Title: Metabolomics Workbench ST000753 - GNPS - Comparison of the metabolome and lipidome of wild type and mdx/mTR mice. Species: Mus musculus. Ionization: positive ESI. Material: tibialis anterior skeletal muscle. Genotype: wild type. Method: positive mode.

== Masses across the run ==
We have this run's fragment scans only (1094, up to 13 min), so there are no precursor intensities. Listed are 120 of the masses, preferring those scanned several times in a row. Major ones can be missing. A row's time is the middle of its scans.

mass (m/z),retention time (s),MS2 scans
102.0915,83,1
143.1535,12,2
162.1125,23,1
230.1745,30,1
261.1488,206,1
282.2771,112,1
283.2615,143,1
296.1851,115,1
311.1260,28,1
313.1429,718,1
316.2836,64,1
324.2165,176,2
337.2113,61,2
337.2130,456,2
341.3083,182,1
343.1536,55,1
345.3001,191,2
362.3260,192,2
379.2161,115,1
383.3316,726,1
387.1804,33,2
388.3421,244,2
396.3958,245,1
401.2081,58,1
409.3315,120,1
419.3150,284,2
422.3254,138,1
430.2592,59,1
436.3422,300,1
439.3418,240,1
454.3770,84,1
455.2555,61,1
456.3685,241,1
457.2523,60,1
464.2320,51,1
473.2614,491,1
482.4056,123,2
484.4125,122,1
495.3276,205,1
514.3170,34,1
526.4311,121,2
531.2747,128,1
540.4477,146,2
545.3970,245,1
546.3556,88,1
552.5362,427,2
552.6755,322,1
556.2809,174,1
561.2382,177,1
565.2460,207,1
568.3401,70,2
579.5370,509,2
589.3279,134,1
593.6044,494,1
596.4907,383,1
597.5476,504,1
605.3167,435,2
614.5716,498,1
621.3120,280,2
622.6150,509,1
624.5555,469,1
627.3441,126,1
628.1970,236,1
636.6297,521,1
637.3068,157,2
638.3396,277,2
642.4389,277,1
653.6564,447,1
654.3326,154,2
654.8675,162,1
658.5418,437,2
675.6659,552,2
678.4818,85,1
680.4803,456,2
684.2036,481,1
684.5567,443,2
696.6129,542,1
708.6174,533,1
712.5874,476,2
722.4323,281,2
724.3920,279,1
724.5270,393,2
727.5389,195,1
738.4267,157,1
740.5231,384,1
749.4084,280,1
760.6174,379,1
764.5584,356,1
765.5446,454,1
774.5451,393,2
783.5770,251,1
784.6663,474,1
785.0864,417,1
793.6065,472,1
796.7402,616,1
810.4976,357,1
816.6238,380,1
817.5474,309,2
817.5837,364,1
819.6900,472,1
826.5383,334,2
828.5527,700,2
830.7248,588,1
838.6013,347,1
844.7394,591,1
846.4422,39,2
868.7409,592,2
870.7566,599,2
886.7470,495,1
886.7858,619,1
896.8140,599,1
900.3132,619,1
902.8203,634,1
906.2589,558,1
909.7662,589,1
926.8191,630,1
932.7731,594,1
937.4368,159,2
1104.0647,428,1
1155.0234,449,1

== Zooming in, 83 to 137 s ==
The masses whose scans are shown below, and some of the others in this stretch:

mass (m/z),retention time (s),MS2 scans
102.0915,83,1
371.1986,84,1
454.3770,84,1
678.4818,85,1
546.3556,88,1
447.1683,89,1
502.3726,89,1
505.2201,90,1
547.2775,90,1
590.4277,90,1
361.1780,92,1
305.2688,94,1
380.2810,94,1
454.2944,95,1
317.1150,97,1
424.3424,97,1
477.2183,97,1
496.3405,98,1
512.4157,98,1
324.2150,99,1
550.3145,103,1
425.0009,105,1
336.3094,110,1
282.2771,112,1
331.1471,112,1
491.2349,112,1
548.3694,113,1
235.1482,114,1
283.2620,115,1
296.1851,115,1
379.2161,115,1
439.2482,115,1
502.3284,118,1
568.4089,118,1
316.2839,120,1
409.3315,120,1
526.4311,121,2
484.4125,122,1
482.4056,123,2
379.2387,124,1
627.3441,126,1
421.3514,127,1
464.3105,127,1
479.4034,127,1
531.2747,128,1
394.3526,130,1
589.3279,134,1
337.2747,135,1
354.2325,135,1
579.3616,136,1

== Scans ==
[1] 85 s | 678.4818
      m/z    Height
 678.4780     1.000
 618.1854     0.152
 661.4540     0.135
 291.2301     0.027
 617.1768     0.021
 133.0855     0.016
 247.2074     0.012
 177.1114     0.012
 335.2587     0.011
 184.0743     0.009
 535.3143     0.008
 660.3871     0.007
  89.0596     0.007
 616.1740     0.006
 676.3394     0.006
Best ion formula, uncertain: C35H68NO11+. Estimated probability 0.89.
Fragment ions:
  678.4780: C35H68NO11+ precursor
  661.4540: C35H65O11+ (loss of NH3)
  335.2587: C21H35O3+
  291.2301: C19H31O2+
  177.1114: C8H17O4+
  133.0855: C6H13O3+
  89.0596: C4H9O2+

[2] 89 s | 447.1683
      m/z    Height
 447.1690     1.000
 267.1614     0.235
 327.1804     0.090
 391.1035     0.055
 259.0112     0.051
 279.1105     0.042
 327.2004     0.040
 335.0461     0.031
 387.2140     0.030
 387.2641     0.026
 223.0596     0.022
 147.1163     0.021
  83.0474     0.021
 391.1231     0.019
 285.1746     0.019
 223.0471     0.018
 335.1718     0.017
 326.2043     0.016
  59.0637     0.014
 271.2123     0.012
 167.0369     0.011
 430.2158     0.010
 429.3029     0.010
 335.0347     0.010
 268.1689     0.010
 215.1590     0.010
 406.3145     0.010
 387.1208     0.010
Losses from the precursor: C4H8 to 391.1035. By mass alone: 147.1163 C11H15+.

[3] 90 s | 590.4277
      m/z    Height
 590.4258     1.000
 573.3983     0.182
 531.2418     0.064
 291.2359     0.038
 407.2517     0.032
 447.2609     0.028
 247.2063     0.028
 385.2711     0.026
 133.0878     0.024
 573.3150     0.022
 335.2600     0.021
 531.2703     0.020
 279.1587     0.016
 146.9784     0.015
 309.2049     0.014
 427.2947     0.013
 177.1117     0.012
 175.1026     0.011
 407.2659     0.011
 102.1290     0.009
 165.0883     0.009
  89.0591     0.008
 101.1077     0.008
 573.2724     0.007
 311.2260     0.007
Tentatively CCCCCCCCCc1ccc(OCCOCCOCCOCCOCCOCCOCCOCCO)cc1 or a related isomer (C31H56O9, [M+NH4]+). Estimated probability 0.52.
Ranked candidates for C31H56O9 [M+NH4]+:
  33% CCCCCCCCCc1ccc(OCCOCCOCCOCCOCCOCCOCCOCCO)cc1
  11% CCCCCCC(C)(C)c1ccc(OCCOCCOCCOCCOCCOCCOCCOCCO)cc1
  4% CCCCC(CCCC)c1ccc(OCCOCCOCCOCCOCCOCCOCCOCCO)cc1
  4% CCC(C)CCC(CC)c1ccc(OCCOCCOCCOCCOCCOCCOCCOCCO)cc1
  48% other
Fragment ions:
  590.4258: C31H60NO9+ precursor
  573.3983: C31H57O9+ (loss of NH3)
  447.2609: C22H39O9+
  407.2659: C20H39O8+
  309.2049: C18H29O4+
  279.1587: C16H23O4+
  247.2063: C17H27O+

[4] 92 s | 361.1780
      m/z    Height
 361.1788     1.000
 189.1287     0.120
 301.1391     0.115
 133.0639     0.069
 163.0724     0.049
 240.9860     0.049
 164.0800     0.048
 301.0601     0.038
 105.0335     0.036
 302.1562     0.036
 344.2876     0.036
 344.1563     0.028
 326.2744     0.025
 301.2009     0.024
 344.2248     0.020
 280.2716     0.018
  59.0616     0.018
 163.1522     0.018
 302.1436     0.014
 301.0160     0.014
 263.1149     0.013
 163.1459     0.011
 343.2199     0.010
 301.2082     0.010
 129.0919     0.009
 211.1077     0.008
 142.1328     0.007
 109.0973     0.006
Ion formula C22H26NaO3+; adduct and structure open. Another ion of the same compound would help confirm this.

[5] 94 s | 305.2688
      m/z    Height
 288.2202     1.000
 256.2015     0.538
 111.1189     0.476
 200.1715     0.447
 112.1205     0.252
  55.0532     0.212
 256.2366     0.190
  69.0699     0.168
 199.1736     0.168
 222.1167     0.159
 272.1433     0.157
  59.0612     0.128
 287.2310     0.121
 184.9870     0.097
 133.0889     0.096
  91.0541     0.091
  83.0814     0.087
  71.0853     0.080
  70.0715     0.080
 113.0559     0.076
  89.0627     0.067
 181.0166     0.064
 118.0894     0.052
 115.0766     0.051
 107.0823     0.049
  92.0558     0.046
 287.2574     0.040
By mass alone: 91.0541 C7H7+, 71.0853 C5H11+, 69.0699 C5H9+, 59.0612 C2H7N2+.

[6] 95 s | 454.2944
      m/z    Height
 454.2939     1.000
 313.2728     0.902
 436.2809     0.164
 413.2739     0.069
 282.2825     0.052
Lipid: LPE 16:0 (C21H44NO7P, [M+H]+). The spectrum gives chain length, not branching or attachment site.
Fragment ions:
  454.2939: C21H45NO7P+ precursor
  436.2809: C21H43NO6P+ (loss of H2O)
  313.2728: C19H37O3+

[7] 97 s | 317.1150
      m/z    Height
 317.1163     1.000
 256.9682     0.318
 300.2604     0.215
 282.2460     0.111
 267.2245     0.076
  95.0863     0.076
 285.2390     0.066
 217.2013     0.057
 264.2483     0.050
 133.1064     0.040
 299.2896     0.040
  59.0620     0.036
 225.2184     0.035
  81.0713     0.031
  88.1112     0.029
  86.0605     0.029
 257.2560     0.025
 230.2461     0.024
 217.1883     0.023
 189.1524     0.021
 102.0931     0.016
By mass alone: 95.0863 C7H11+, 88.1112 C5H14N+, 86.0605 C4H8NO+.

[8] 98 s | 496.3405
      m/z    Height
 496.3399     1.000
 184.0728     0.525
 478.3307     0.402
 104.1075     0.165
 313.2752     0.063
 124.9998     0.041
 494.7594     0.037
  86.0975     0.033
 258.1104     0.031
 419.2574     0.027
Fragments are those of a lysophosphatidylcholine. Mass fits LPC 16:0, C24H50NO7P, as [M+H]+.
Fragment ions:
  496.3399: C24H51NO7P+ precursor
  478.3307: C24H49NO6P+ (loss of H2O)
  419.2574: C21H40O6P+
  313.2752: C19H37O3+
  258.1104: C8H21NO6P+
  184.0728: C5H15NO4P+
  124.9998: C2H6O4P+
  104.1075: C5H14NO+

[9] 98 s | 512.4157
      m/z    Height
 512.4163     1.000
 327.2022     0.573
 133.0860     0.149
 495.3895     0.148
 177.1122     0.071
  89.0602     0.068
Ion C26H58NO8+, likely [M+NH4]+ of C26H54O8; structure open. Estimated probability 0.97. Likely class: Organooxygen compounds.
Ranked candidates for C26H54O8 [M+NH4]+:
  18% Dodecylheptaglycol, CCCCCCCCCCCCOCCOCCOCCOCCOCCOCCOCCO
  7% CCCCCCCCCCC(C)OCCOCCOCCOCCOCCOCCOCCO (in silico)
  6% CCCCCCCC(CCCC)OCCOCCOCCOCCOCCOCCOCCO
  69% other
Fragment ions:
  512.4163: C26H58NO8+ precursor
  495.3895: C26H55O8+ (loss of NH3)
  327.2022: C14H31O8+
  177.1122: C8H17O4+
  133.0860: C6H13O3+
  89.0602: C4H9O2+

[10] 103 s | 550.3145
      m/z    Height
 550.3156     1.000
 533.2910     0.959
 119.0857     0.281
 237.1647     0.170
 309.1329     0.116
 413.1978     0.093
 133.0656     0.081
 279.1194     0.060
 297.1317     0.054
By mass alone: 119.0857 C9H11+.

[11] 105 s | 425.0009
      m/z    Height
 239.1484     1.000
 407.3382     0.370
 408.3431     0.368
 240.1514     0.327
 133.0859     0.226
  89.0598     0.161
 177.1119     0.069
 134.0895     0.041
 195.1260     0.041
By mass alone: 133.0859 C6H13O3+, 89.0598 C4H9O2+.

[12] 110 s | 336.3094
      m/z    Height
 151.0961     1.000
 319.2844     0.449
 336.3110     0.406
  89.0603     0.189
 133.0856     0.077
Tentatively Triethylene Glycol Monododecyl Ether, CCCCCCCCCCCCOCCOCCOCCO or a related isomer (C18H38O4, [M+NH4]+). Estimated probability 0.70.
Fragment ions:
  336.3110: C18H42NO4+ precursor
  319.2844: C18H39O4+ (loss of NH3)
  151.0961: C6H15O4+

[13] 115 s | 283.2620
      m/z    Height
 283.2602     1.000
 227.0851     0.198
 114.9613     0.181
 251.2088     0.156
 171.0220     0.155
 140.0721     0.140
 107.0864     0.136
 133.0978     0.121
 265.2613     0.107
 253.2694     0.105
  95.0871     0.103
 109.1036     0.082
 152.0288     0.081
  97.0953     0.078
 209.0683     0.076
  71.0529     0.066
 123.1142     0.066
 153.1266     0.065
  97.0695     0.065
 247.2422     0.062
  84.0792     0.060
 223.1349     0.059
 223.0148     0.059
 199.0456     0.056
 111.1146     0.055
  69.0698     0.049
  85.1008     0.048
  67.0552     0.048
By mass alone: 85.1008 C6H13+, 69.0698 C5H9+.

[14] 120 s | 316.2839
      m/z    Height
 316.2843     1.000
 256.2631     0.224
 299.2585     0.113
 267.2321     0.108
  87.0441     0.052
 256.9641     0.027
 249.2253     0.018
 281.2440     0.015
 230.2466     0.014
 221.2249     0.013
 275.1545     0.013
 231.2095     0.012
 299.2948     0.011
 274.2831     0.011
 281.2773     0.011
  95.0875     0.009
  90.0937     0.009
Ion formula C18H38NO3+; adduct and structure open. Estimated probability 1.00.
Ranked candidates for C18H37NO3 [M+H]+:
  26% 2-[dodecyl(2-hydroxyethyl)amino]ethyl acetate, CCCCCCCCCCCCN(CCO)CCOC(C)=O
  74% other
Fragment ions:
  316.2843: C18H38NO3+ precursor
  299.2585: C18H35O3+ (loss of NH3)
  267.2321: C17H31O2+
  256.2631: C16H34NO+ (loss of C2H4O2)
  231.2095: C17H27+
  230.2466: C14H32NO+ (loss of C4H6O2)
  87.0441: C4H7O2+

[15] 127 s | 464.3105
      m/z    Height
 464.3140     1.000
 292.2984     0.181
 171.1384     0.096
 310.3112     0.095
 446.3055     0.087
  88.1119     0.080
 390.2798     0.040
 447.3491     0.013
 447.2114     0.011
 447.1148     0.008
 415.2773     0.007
Lipid LPE O-18:2 (C23H46NO6P, [M+H]+); chains and positions are not fixed. Estimated probability 0.91.
Fragment ions:
  464.3140: C23H47NO6P+ precursor
  310.3112: C20H40NO+
  292.2984: C20H38N+
  171.1384: C10H19O2+
  88.1119: C5H14N+

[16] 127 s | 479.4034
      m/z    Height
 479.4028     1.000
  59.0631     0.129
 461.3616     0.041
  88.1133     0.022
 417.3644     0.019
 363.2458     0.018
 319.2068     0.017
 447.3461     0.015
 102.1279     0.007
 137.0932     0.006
Best ion formula, uncertain: C25H55N2O6+. Another ion of the same compound would help confirm this.

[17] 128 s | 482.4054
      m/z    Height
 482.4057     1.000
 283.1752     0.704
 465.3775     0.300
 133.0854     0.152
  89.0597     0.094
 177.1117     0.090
Ion C25H56NO7+, likely [M+NH4]+ of C25H52O7; structure open. Estimated probability 0.94.
Ranked candidates for C25H52O7 [M+NH4]+:
  22% CCCCCCCCCCCCCOCCOCCOCCOCCOCCOCCO
  10% CCCCCCCCCCCC(C)OCCOCCOCCOCCOCCOCCO (in silico)
  68% other
Fragment ions:
  482.4057: C25H56NO7+ precursor
  465.3775: C25H53O7+ (loss of NH3)
  283.1752: C12H27O7+

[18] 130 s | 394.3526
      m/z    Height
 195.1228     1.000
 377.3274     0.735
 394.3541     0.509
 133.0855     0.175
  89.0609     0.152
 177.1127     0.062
Ion C21H48NO5+, likely [M+NH4]+ of C21H44O5; structure open. Estimated probability 0.95. Likely class: Organooxygen compounds.
Ranked candidates for C21H44O5 [M+NH4]+:
  26% 2-[2-[2-(2-tridecoxyethoxy)ethoxy]ethoxy]ethanol, CCCCCCCCCCCCCOCCOCCOCCOCCO
  3% 2-[2-[2-[2-(11-methyldodecoxy)ethoxy]ethoxy]ethoxy]ethanol, CC(C)CCCCCCCCCCOCCOCCOCCOCCO
  71% other
Fragment ions:
  394.3541: C21H48NO5+ precursor
  377.3274: C21H45O5+ (loss of NH3)
  195.1228: C8H19O5+

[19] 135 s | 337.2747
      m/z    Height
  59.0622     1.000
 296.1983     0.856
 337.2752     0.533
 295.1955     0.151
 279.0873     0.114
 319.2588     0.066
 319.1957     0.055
Best ion formula, uncertain: C21H37O3+. Much of the strong signal is not assigned to this ion.

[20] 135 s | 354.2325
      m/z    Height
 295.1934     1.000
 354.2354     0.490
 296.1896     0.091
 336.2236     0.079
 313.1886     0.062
No annotation.

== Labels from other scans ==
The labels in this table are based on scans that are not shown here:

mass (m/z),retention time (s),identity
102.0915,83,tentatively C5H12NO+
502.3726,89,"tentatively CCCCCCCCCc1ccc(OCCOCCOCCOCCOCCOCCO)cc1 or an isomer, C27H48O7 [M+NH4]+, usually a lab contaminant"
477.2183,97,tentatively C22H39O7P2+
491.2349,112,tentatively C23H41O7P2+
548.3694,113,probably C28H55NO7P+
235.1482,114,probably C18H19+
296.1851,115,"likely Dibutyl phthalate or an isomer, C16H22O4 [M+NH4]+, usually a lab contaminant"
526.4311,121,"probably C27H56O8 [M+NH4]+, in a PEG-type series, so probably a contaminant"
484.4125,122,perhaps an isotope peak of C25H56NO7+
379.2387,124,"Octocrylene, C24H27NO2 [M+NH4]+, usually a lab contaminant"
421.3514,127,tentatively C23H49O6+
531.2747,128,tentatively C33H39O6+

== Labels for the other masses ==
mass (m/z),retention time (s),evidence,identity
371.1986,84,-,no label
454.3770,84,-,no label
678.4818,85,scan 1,tentatively C35H68NO11+
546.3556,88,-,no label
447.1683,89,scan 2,no label
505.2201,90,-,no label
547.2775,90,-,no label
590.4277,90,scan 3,"tentatively CCCCCCCCCc1ccc(OCCOCCOCCOCCOCCOCCOCCOCCO)cc1 or an isomer, C31H56O9 [M+NH4]+, usually a lab contaminant"
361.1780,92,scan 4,probably C22H26NaO3+
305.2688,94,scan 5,no label
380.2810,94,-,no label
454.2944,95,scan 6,"LPE 16:0, C21H44NO7P [M+H]+"
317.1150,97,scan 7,no label
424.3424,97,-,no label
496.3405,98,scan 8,"LPC 16:0, C24H50NO7P [M+H]+"
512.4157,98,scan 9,probably C26H54O8 [M+NH4]+
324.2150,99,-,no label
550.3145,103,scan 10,no label
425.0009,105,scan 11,no label
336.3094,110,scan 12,"tentatively Triethylene Glycol Monododecyl Ether or an isomer, C18H38O4 [M+NH4]+, usually a lab contaminant"
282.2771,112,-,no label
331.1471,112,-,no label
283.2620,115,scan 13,no label
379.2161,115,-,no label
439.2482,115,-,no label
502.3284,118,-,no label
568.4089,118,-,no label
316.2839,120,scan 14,C18H38NO3+
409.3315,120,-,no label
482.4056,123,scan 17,"probably C25H52O7 [M+NH4]+, in a PEG-type series, so probably a contaminant"
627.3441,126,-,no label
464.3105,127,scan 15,"LPE O-18:2, C23H46NO6P [M+H]+"
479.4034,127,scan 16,tentatively C25H55N2O6+
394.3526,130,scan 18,"probably C21H44O5 [M+NH4]+, in a PEG-type series, so probably a contaminant"
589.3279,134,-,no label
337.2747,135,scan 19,tentatively C21H37O3+ (the spectrum may be mixed)
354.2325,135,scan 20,no label
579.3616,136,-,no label